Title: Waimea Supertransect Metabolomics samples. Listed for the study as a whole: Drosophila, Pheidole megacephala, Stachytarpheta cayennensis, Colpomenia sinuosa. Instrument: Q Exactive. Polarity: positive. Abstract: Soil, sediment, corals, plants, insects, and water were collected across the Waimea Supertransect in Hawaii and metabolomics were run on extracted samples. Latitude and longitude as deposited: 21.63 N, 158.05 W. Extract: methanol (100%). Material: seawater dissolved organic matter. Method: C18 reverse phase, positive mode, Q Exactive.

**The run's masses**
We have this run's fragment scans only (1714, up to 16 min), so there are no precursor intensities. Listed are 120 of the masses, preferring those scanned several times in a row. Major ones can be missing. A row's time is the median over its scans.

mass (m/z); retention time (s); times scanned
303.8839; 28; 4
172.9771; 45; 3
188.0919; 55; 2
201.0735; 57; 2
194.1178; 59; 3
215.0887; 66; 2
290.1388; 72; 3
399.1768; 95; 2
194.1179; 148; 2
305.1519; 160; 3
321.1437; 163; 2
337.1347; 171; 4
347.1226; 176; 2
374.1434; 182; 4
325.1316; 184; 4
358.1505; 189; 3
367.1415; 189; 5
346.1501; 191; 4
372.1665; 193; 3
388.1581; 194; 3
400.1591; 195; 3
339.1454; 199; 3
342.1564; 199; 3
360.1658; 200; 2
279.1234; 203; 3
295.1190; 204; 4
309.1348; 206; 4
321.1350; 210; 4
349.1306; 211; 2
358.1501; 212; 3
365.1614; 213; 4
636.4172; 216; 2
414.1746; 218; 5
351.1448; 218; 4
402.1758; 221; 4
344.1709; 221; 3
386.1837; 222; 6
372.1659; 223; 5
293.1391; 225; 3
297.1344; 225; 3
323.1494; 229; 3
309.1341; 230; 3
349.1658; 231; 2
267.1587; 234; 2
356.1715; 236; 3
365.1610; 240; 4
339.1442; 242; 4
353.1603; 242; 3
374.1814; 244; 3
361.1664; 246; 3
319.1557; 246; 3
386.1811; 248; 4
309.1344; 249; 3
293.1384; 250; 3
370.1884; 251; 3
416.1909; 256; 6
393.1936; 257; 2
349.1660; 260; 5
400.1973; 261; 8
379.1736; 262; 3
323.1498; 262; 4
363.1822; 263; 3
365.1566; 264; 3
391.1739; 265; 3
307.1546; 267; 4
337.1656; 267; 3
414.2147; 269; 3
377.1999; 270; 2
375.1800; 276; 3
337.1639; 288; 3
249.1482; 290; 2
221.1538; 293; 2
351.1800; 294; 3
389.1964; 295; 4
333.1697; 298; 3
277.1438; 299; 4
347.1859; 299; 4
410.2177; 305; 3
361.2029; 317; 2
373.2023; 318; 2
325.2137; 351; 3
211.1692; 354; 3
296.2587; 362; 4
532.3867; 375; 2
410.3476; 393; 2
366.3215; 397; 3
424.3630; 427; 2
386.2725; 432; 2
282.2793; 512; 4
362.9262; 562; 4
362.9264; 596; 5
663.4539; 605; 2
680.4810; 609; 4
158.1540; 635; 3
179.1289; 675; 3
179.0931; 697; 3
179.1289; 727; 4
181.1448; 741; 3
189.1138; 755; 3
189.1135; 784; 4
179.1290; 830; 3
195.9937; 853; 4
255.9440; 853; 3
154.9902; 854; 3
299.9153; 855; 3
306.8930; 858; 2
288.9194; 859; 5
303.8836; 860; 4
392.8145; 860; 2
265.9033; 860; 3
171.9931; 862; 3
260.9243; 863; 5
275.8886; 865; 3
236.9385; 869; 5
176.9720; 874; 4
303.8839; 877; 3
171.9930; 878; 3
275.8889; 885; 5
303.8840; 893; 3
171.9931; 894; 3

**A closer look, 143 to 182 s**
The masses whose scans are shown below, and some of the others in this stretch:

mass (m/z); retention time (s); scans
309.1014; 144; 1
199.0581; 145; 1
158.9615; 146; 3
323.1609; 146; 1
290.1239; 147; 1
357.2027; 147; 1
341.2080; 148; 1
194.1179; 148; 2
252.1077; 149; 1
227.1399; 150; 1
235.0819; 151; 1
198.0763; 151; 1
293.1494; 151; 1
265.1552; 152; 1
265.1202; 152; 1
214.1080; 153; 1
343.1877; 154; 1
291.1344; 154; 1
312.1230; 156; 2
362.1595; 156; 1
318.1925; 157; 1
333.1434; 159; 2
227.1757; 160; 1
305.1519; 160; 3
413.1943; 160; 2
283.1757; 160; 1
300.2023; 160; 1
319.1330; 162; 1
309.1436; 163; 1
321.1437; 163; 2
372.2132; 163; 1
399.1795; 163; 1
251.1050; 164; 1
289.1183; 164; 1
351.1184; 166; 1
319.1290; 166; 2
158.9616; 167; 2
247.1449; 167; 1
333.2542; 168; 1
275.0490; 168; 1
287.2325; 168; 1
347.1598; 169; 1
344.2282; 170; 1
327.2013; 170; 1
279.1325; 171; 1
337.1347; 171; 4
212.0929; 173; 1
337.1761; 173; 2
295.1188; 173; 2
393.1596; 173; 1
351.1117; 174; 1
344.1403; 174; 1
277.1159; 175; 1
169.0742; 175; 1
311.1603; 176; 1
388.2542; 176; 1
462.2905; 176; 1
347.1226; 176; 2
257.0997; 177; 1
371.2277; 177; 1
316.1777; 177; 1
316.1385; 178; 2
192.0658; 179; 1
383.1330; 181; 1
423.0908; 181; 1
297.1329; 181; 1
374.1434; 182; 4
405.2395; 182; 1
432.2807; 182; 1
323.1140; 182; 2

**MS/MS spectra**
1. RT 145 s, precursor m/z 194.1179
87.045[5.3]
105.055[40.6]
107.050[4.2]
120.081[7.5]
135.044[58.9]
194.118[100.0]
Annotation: Likely formula C11H15NO2 ([M+H]+, ion C11H16NO2+). Confidence 0.97.
Peak formulas, by exact mass:
  m/z 194.118 C11H16NO2+ (precursor)
  m/z 135.044 C8H7O2+ (loss of C3H9N)
  m/z 120.081 C8H10N+ (loss of C3H6O2)
  m/z 107.050 C7H7O+ (loss of C4H9NO)
  m/z 87.045 C4H7O2+ (loss of C7H9N)

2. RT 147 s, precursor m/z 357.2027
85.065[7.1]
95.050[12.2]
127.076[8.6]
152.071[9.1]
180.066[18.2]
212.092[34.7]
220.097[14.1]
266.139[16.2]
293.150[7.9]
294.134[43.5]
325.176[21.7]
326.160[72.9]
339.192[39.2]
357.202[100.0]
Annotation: Formula C17H28N2O6 ([M+H]+), rings plus double bonds: 5. No structure assigned.
Peak formulas, by exact mass:
  m/z 357.202 C17H29N2O6+ (precursor)
  m/z 339.192 C17H27N2O5+ (loss of H2O)
  m/z 326.160 C16H24NO6+ (loss of CH5N)
  m/z 325.176 C16H25N2O5+ (loss of CH4O)
  m/z 294.134 C15H20NO5+
  m/z 293.150 C15H21N2O4+
  m/z 266.139 C14H20NO4+ (loss of C3H9NO2)
  m/z 212.092 C10H14NO4+ (loss of C7H15NO2)
  m/z 180.066 C9H10NO3+ (loss of C8H19NO3)
  m/z 152.071 C8H10NO2+
  m/z 127.076 C7H11O2+
  m/z 95.050 C6H7O+
  m/z 85.065 C5H9O+

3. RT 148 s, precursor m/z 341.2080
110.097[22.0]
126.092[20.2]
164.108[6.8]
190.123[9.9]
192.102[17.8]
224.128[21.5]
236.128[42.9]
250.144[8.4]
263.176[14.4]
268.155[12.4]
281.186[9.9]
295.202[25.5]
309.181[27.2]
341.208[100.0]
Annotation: Ranked ion formulas (unconfirmed): C17H29N2O5+, score 0.82. Top candidate: [M+H]+ of C17H28N2O5. Assuming C17H29N2O5+: peaks explained: 309.181 C16H25N2O4+, 295.202 C16H27N2O3+, 281.186 C15H25N2O3+, 268.155 C14H22NO4+, 263.176 C15H23N2O2+, 250.144 C14H20NO3+, 236.128 C13H18NO3+, 224.128 C12H18NO3+, 192.102 C11H14NO2+, 190.123 C12H16NO+, 164.108 C10H14NO+, 126.092 C7H12NO+, 110.097 C7H12N+.

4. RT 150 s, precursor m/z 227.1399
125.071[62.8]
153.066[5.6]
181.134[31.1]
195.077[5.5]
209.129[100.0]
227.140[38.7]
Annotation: Likely formula C11H18N2O3 ([M+H]+, ion C11H19N2O3+). Confidence 0.92.
Peak formulas, by exact mass:
  m/z 227.140 C11H19N2O3+ (precursor)
  m/z 209.129 C11H17N2O2+ (loss of H2O)
  m/z 181.134 C10H17N2O+ (loss of CH2O2)
  m/z 153.066 C7H9N2O2+ (loss of C4H10O)
  m/z 125.071 C6H9N2O+ (loss of C5H10O2)

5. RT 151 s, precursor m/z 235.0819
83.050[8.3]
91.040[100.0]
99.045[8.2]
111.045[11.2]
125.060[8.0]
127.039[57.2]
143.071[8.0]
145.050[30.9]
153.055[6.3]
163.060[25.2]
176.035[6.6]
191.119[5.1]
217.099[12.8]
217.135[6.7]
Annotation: The ion is C9H15O7+. Confidence 0.95.
Peak formulas, by exact mass:
  m/z 163.060 C6H11O5+ (loss of C3H4O2)
  m/z 153.055 C8H9O3+
  m/z 145.050 C6H9O4+ (loss of C3H6O3)
  m/z 143.071 C7H11O3+ (loss of C2H4O4)
  m/z 127.039 C6H7O3+ (loss of C3H8O4)
  m/z 125.060 C7H9O2+ (loss of C2H6O5)
  m/z 111.045 C6H7O2+ (loss of C3H8O5)
  m/z 99.045 C5H7O2+ (loss of C4H8O5)
  m/z 91.040 C3H7O3+ (loss of C6H8O4)
  m/z 83.050 C5H7O+ (loss of C4H8O6)

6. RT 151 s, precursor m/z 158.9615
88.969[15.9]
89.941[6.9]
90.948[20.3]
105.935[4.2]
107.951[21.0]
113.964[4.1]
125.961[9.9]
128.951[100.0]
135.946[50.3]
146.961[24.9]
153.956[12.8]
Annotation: Reads as salt cluster ion. Confidence 0.80.

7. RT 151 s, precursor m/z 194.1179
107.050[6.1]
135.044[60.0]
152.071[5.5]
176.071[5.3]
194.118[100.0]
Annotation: The ion is C11H16NO2+. Confidence 1.00.
Peak formulas, by exact mass:
  m/z 194.118 C11H16NO2+ (precursor)
  m/z 152.071 C8H10NO2+ (loss of C3H6)
  m/z 135.044 C8H7O2+ (loss of C3H9N)
  m/z 107.050 C7H7O+ (loss of C4H9NO)

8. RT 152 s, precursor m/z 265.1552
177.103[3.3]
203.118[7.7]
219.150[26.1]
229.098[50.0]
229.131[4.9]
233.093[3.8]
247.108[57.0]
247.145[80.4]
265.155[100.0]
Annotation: The ion is C14H21N2O3+. This ion alone may not settle the call.

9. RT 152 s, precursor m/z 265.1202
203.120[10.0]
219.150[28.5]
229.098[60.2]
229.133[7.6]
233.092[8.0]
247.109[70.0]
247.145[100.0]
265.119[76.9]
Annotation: The ion is C13H17N2O4+. Confidence 0.99.
Peak formulas, by exact mass:
  m/z 265.119 C13H17N2O4+ (precursor)
  m/z 247.109 C13H15N2O3+ (loss of H2O)
  m/z 233.092 C12H13N2O3+ (loss of CH4O)
  m/z 229.098 C13H13N2O2+ (loss of 2 H2O)
  m/z 203.120 C12H15N2O+ (loss of CH2O3)

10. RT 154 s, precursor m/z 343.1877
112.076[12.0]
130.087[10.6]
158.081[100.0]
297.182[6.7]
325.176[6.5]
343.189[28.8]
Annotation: Ranked ion formulas (unconfirmed): C16H27N2O6+, score 0.76. Top candidate: [M+H]+ of C16H26N2O6. Assuming C16H27N2O6+: assigned ions: 325.176 C16H25N2O5+, 297.182 C15H25N2O4+, 158.081 C7H12NO3+, 130.087 C6H12NO2+, 112.076 C6H10NO+.

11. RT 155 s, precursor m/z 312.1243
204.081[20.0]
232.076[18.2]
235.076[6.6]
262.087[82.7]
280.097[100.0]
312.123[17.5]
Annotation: Tentatively COC1c2ccccc2-c2c3c(cc4c2C1NCC4O)OCO3 or a related isomer (C18H17NO4, [M+H]+). Confidence 0.51.
Candidates for C18H17NO4 [M+H]+, with the chance of each:
  COC1c2ccccc2-c2c3c(cc4c2C1NCC4O)OCO3: 0.40
  not listed: 0.60
Peak formulas, by exact mass:
  m/z 312.123 C18H18NO4+ (precursor)
  m/z 280.097 C17H14NO3+ (loss of CH4O)
  m/z 262.087 C17H12NO2+
  m/z 235.076 C16H11O2+ (loss of C2H7NO2)
  m/z 232.076 C16H10NO+
  m/z 204.081 C15H10N+ (loss of C3H8O4)

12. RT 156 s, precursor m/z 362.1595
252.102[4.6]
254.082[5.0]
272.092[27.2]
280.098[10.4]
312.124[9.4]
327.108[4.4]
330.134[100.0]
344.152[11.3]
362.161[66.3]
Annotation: Likely formula C19H23NO6 ([M+H]+, ion C19H24NO6+). Confidence 0.91.
Peak formulas, by exact mass:
  m/z 362.161 C19H24NO6+ (precursor)
  m/z 344.152 C19H22NO5+ (loss of H2O)
  m/z 330.134 C18H20NO5+ (loss of CH4O)
  m/z 312.124 C18H18NO4+
  m/z 280.098 C17H14NO3+
  m/z 272.092 C15H14NO4+ (loss of C4H10O2)
  m/z 252.102 C16H14NO2+

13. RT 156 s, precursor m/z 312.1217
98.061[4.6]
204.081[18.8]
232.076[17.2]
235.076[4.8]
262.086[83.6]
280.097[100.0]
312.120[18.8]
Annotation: Likely formula C18H17NO4 ([M+H]+, ion C18H18NO4+). This scan alone may not settle the call. Confidence 0.88.
Candidates for C18H17NO4 [M+H]+, with the chance of each:
  COC1c2ccccc2-c2c3c(cc4c2C1NCC4O)OCO3: 0.32
  not listed: 0.68
Peak formulas, by exact mass:
  m/z 280.097 C17H14NO3+ (loss of CH4O)
  m/z 262.086 C17H12NO2+
  m/z 235.076 C16H11O2+ (loss of C2H7NO2)
  m/z 232.076 C16H10NO+
  m/z 204.081 C15H10N+ (loss of C3H8O4)
  m/z 98.061 C5H8NO+

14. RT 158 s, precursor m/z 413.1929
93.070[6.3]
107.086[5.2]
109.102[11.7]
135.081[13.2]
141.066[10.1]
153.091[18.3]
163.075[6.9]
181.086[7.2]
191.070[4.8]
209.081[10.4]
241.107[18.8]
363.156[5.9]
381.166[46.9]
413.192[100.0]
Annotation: Small ions: 141.066 C6H9N2O2+, 109.102 C8H13+, 107.086 C8H11+, 93.070 C7H9+. Ranked ion formulas (unconfirmed): C19H29N2O8+, score 0.41.

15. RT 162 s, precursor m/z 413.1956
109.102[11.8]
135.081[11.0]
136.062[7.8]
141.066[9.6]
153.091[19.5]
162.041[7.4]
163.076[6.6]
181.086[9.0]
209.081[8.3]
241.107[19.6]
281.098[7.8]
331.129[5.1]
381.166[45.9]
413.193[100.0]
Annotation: Small ions: 141.066 C6H9N2O2+, 135.081 C9H11O+, 109.102 C8H13+.

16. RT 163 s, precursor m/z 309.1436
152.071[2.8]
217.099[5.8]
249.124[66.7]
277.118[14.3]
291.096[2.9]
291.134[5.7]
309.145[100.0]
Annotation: Likely formula C15H20N2O5 ([M+H]+, ion C15H21N2O5+). Confidence 0.73.
Peak formulas, by exact mass:
  m/z 309.145 C15H21N2O5+ (precursor)
  m/z 291.134 C15H19N2O4+ (loss of H2O)
  m/z 277.118 C14H17N2O4+ (loss of CH4O)
  m/z 249.124 C13H17N2O3+ (loss of C2H4O2)
  m/z 217.099 C12H13N2O2+ (loss of C3H8O3)
  m/z 152.071 C8H10NO2+ (loss of C7H11NO3)

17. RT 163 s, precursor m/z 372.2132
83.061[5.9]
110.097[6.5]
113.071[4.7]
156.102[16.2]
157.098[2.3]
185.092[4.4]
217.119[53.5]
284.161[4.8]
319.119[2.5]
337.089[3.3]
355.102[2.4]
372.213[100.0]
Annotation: Small ions: 113.071 C5H9N2O+, 110.097 C7H12N+, 83.061 C4H7N2+. Ranked ion formulas (unconfirmed): C17H30N3O6+, score 0.44.

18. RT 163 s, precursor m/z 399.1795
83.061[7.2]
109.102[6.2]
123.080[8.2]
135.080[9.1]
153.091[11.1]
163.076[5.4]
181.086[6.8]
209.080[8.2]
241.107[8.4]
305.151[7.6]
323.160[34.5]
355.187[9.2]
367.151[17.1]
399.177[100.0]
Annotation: Small ions: 109.102 C8H13+, 83.061 C4H7N2+.

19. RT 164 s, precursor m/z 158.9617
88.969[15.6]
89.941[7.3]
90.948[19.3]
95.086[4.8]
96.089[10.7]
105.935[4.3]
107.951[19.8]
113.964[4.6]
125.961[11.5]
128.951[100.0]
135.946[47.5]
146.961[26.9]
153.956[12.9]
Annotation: Reads as salt cluster ion. Confidence 0.80.

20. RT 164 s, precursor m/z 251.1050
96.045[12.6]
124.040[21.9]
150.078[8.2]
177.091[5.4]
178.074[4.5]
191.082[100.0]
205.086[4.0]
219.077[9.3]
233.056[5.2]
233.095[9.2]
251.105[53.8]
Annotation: Likely formula C12H14N2O4 ([M+H]+, ion C12H15N2O4+). Confidence 0.76.
Peak formulas, by exact mass:
  m/z 251.105 C12H15N2O4+ (precursor)
  m/z 219.077 C11H11N2O3+ (loss of CH4O)
  m/z 191.082 C10H11N2O2+ (loss of C2H4O2)
  m/z 177.091 C11H13O2+ (loss of CH2N2O2)
  m/z 124.040 C6H6NO2+ (loss of C6H9NO2)
  m/z 96.045 C5H6NO+ (loss of C7H9NO3)

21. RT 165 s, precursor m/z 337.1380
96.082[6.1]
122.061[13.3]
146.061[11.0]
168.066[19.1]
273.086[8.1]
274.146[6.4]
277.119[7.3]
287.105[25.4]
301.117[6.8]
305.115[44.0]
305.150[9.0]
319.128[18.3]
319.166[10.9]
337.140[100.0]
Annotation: Likely formula C16H20N2O6 ([M+H]+, ion C16H21N2O6+). Confidence 0.77.
Peak formulas, by exact mass:
  m/z 337.140 C16H21N2O6+ (precursor)
  m/z 305.115 C15H17N2O5+ (loss of CH4O)
  m/z 287.105 C15H15N2O4+
  m/z 277.119 C14H17N2O4+ (loss of C2H4O2)
  m/z 168.066 C8H10NO3+ (loss of C8H11NO3)
  m/z 146.061 C9H8NO+ (loss of C7H13NO5)
  m/z 122.061 C7H8NO+
  m/z 96.082 C6H10N+

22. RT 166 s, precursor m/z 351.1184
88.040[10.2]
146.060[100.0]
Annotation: Best formula C16H18N2O7 as [M+H]+; not identified further.
Peak formulas, by exact mass:
  m/z 146.060 C9H8NO+
  m/z 88.040 C3H6NO2+

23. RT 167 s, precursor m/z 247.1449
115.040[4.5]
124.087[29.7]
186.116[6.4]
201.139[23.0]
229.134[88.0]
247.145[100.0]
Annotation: Best ion formula, uncertain: C14H19N2O2+. This scan alone may not settle the call. Confidence 0.90.
Peak formulas, by exact mass:
  m/z 247.145 C14H19N2O2+ (precursor)
  m/z 229.134 C14H17N2O+ (loss of H2O)
  m/z 201.139 C13H17N2+ (loss of CH2O2)

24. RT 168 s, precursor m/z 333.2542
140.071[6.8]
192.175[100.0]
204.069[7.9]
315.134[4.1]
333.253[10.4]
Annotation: Ranked ion formulas (unconfirmed): C20H33N2O2+, score 0.66. Top candidate: [M+H]+ of C20H32N2O2. Assuming C20H33N2O2+: assigned ions: 192.175 C13H22N+, 140.071 C7H10NO2+.

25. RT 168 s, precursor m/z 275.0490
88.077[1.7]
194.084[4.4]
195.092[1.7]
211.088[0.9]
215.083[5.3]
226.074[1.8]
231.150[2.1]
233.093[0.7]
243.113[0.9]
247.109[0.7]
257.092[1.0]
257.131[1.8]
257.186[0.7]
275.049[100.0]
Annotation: [M+H]+ of C13H10N2O3S: Ensulizole, O=S(=O)(O)c1ccc2nc(-c3ccccc3)[nH]c2c1, or an isomer much like it. Confidence 1.00. Likely class: Benzimidazoles.
Candidates for C13H10N2O3S [M+H]+, with the chance of each:
  Ensulizole, O=S(=O)(O)c1ccc2nc(-c3ccccc3)[nH]c2c1: 0.43
  not listed: 0.57
Peak formulas, by exact mass:
  m/z 275.049 C13H11N2O3S+ (precursor)
  m/z 226.074 C13H10N2O2+•
  m/z 215.083 C12H11N2O2+ (loss of COS)
  m/z 211.088 C13H11N2O+ (loss of O2S)
  m/z 195.092 C13H11N2+ (loss of SO3)
  m/z 194.084 C13H10N2+•

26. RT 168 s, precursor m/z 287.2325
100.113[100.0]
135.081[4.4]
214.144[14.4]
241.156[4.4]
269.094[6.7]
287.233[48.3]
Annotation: Likely formula C15H30N2O3 ([M+H]+, ion C15H31N2O3+). Confidence 0.87. Likely class: Fatty Acyls.
Candidates for C15H30N2O3 [M+H]+, with the chance of each:
  CCN(CC)CCOC(=O)CCCCCCCC(N)=O (in silico): 0.13
  not listed: 0.87
Peak formulas, by exact mass:
  m/z 287.233 C15H31N2O3+ (precursor)
  m/z 214.144 C11H20NO3+ (loss of C4H11N)
  m/z 135.081 C9H11O+
  m/z 100.113 C6H14N+ (loss of C9H17NO3)

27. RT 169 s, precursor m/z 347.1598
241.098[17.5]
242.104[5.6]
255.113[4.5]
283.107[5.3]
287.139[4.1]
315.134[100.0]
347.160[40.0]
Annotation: Tentatively COc1cc(-c2nc3c(n2O)C(=O)CC(C)(C)C3)cc(OC)c1OC or a related isomer (C18H22N2O5, [M+H]+). Confidence 0.52.
Peak formulas, by exact mass:
  m/z 347.160 C18H23N2O5+ (precursor)
  m/z 315.134 C17H19N2O4+ (loss of CH4O)
  m/z 287.139 C16H19N2O3+ (loss of C2H4O2)
  m/z 255.113 C15H15N2O2+ (loss of C3H8O3)
  m/z 242.104 C11H16NO5+ (loss of C7H7N)
  m/z 241.098 C14H13N2O2+ (loss of C4H10O3)

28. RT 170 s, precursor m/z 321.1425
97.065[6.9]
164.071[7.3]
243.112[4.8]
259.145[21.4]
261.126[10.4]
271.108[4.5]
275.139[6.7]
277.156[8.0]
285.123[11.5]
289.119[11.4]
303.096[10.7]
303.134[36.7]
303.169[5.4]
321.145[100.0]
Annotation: The ion is C16H21N2O5+. Confidence 0.99.
Peak formulas, by exact mass:
  m/z 321.145 C16H21N2O5+ (precursor)
  m/z 303.134 C16H19N2O4+ (loss of H2O)
  m/z 289.119 C15H17N2O4+ (loss of CH4O)
  m/z 277.156 C15H21N2O3+ (loss of CO2)
  m/z 275.139 C15H19N2O3+ (loss of CH2O2)
  m/z 271.108 C15H15N2O3+
  m/z 259.145 C15H19N2O2+ (loss of CH2O3)
  m/z 243.112 C11H17NO5+•
  m/z 164.071 C9H10NO2+ (loss of C7H11NO3)
  m/z 97.065 C6H9O+

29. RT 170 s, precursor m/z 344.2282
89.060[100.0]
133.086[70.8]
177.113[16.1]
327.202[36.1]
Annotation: Best structure, with high confidence: heptaethylene glycol, OCCOCCOCCOCCOCCOCCOCCO (C14H30O8, [M+NH4]+). Confidence 0.95. Likely class: Organooxygen compounds.
Candidates for C14H30O8 [M+NH4]+, with the chance of each:
  heptaethylene glycol, OCCOCCOCCOCCOCCOCCOCCO: 0.95
  not listed: 0.05
Peak formulas, by exact mass:
  m/z 327.202 C14H31O8+ (loss of NH3)
  m/z 177.113 C8H17O4+ (piece *CCOCCOCCOCCO)
  m/z 133.086 C6H13O3+ (piece *CCOCCOCCO)
  m/z 89.060 C4H9O2+ (piece *CCOCCO)

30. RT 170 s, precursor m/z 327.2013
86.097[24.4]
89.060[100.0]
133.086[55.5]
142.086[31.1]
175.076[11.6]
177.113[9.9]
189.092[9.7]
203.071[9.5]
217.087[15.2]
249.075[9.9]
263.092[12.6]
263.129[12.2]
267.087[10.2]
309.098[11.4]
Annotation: Elutes with scan 29, and the two masses fit one molecule, C14H30O8, as [M+NH4]+ there and [M+H]+ here. Going by this scan only: Small ions: 89.060 C4H9O2+, 86.097 C5H12N+. Commonly read as 89.060 (polyethylene glycol unit), 86.097 (leucine or isoleucine immonium), though other structures fit.

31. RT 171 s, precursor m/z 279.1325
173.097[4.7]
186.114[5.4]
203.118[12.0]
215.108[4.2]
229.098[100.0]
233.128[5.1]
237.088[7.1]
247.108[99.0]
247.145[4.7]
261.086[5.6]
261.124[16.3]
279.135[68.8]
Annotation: Best ion formula, uncertain: C14H19N2O4+. This scan alone may not settle the call. Confidence 0.88.
Peak formulas, by exact mass:
  m/z 279.135 C14H19N2O4+ (precursor)
  m/z 261.124 C14H17N2O3+ (loss of H2O)
  m/z 247.108 C13H15N2O3+ (loss of CH4O)
  m/z 237.088 C11H13N2O4+ (loss of C3H6)
  m/z 233.128 C13H17N2O2+ (loss of CH2O2)
  m/z 229.098 C13H13N2O2+
  m/z 203.118 C12H15N2O+ (loss of C2H4O3)
  m/z 186.114 C9H16NO3+ (loss of C5H3NO)
  m/z 173.097 C12H13O+ (loss of C2H6N2O3)

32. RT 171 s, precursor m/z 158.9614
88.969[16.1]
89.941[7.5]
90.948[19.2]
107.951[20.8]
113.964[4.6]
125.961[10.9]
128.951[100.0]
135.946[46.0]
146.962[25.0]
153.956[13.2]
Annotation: Reads as salt cluster ion. Confidence 0.80.

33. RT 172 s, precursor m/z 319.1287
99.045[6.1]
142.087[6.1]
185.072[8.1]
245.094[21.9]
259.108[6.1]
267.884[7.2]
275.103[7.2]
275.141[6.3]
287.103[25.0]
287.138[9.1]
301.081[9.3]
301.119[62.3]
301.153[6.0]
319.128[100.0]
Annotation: Best ion formula, uncertain: C16H19N2O5+. Confidence 0.90.
Peak formulas, by exact mass:
  m/z 319.128 C16H19N2O5+ (precursor)
  m/z 301.119 C16H17N2O4+ (loss of H2O)
  m/z 287.103 C15H15N2O4+ (loss of CH4O)
  m/z 275.141 C15H19N2O3+ (loss of CO2)
  m/z 275.103 C14H15N2O4+ (loss of C2H4O)
  m/z 259.108 C14H15N2O3+ (loss of C2H4O2)
  m/z 245.094 C13H13N2O3+ (loss of C3H6O2)
  m/z 185.072 C11H9N2O+ (loss of C5H10O4)
  m/z 142.087 C7H12NO2+ (loss of C9H7NO3)
  m/z 99.045 C5H7O2+

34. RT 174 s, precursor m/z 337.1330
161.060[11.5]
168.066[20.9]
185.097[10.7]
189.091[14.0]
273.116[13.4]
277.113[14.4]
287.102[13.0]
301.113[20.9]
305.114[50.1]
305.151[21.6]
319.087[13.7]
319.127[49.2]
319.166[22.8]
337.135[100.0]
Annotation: Neutral losses: 2 H2O to 301.113, C2H4O2 to 277.113.

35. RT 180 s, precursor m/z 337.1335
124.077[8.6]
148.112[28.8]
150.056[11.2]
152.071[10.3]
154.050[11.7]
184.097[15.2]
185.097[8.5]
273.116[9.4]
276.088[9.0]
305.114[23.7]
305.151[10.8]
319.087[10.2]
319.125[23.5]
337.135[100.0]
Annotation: Likely calcium adduct ion: CaC11H27N3O4S+. Confidence 0.64.

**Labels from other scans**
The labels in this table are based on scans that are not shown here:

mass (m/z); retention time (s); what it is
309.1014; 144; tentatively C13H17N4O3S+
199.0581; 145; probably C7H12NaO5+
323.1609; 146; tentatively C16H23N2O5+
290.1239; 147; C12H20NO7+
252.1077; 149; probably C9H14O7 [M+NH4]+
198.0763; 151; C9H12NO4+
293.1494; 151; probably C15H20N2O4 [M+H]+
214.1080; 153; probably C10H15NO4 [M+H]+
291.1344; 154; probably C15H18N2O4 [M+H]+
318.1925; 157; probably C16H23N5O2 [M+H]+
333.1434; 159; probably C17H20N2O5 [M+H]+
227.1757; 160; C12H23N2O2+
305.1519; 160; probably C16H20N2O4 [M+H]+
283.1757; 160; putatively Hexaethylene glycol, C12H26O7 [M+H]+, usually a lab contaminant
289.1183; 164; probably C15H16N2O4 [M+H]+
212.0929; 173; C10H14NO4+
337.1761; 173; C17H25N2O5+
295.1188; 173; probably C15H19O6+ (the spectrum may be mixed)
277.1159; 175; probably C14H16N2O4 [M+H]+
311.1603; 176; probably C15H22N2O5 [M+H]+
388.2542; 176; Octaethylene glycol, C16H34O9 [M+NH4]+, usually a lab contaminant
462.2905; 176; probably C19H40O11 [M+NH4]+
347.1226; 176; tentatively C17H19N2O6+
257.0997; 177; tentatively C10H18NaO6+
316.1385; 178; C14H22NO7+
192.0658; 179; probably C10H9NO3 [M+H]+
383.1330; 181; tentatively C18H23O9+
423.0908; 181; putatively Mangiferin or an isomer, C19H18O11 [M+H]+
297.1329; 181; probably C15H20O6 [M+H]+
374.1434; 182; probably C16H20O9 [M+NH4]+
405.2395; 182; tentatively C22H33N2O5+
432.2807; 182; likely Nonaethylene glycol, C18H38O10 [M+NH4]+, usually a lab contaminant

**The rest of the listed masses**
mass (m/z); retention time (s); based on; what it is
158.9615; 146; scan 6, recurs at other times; probably a salt cluster ion (perhaps background, or a peak's tail)
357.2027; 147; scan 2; probably C17H28N2O6 [M+H]+
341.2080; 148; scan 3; unknown
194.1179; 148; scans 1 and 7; probably C11H15NO2 [M+H]+
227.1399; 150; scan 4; probably C11H18N2O3 [M+H]+
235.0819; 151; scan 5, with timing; probably [M+H]+ of the molecule that gives 252.1077 (C9H14O7)
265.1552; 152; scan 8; probably C14H21N2O3+
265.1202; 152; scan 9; C13H17N2O4+
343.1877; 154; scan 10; unknown
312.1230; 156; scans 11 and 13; tentatively COC1c2ccccc2-c2c3c(cc4c2C1NCC4O)OCO3 or an isomer, C18H17NO4 [M+H]+
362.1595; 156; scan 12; probably C19H23NO6 [M+H]+
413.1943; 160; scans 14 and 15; unknown
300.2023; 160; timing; probably [M+NH4]+ of the molecule that gives 283.1757 (putatively Hexaethylene glycol), usually a lab contaminant
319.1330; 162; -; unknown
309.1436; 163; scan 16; probably C15H20N2O5 [M+H]+
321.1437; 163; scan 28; C16H21N2O5+
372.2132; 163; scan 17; unknown
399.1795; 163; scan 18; unknown
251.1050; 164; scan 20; probably C12H14N2O4 [M+H]+
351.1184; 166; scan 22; probably C16H18N2O7 [M+H]+
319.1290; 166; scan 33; tentatively C16H19N2O5+
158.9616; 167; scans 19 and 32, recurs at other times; probably a salt cluster ion (perhaps background, or a peak's tail)
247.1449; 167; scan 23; tentatively C14H19N2O2+
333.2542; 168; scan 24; unknown
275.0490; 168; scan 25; Ensulizole or an isomer, C13H10N2O3S [M+H]+, usually a lab contaminant
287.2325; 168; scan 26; probably C15H30N2O3 [M+H]+
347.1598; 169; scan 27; tentatively COc1cc(-c2nc3c(n2O)C(=O)CC(C)(C)C3)cc(OC)c1OC or an isomer, C18H22N2O5 [M+H]+
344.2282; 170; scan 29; heptaethylene glycol, C14H30O8 [M+NH4]+, usually a lab contaminant
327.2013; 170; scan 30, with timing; probably [M+H]+ of the molecule that gives 344.2282 (heptaethylene glycol), usually a lab contaminant
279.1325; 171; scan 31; tentatively C14H19N2O4+
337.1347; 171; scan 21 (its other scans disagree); probably C16H20N2O6 [M+H]+
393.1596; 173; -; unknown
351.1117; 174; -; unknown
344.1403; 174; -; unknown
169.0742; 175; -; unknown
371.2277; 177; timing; probably [M+H]+ of the molecule that gives 388.2542 (Octaethylene glycol), usually a lab contaminant
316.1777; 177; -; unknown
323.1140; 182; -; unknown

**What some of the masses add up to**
- At 149 s, 2 masses probably come from one molecule, C9H14O7: 252.1077 [M+NH4]+ and 235.0819 [M+H]+.
- At 160 s, 2 masses probably come from one molecule, putatively Hexaethylene glycol (C12H26O7), usually a lab contaminant: 283.1757 [M+H]+ and 300.2023 [M+NH4]+.
- At 170 s, 2 masses probably come from one molecule, heptaethylene glycol (C14H30O8), usually a lab contaminant: 344.2282 [M+NH4]+ and 327.2013 [M+H]+.
- At 176 s, 2 masses probably come from one molecule, Octaethylene glycol (C16H34O9), usually a lab contaminant: 388.2542 [M+NH4]+ and 371.2277 [M+H]+.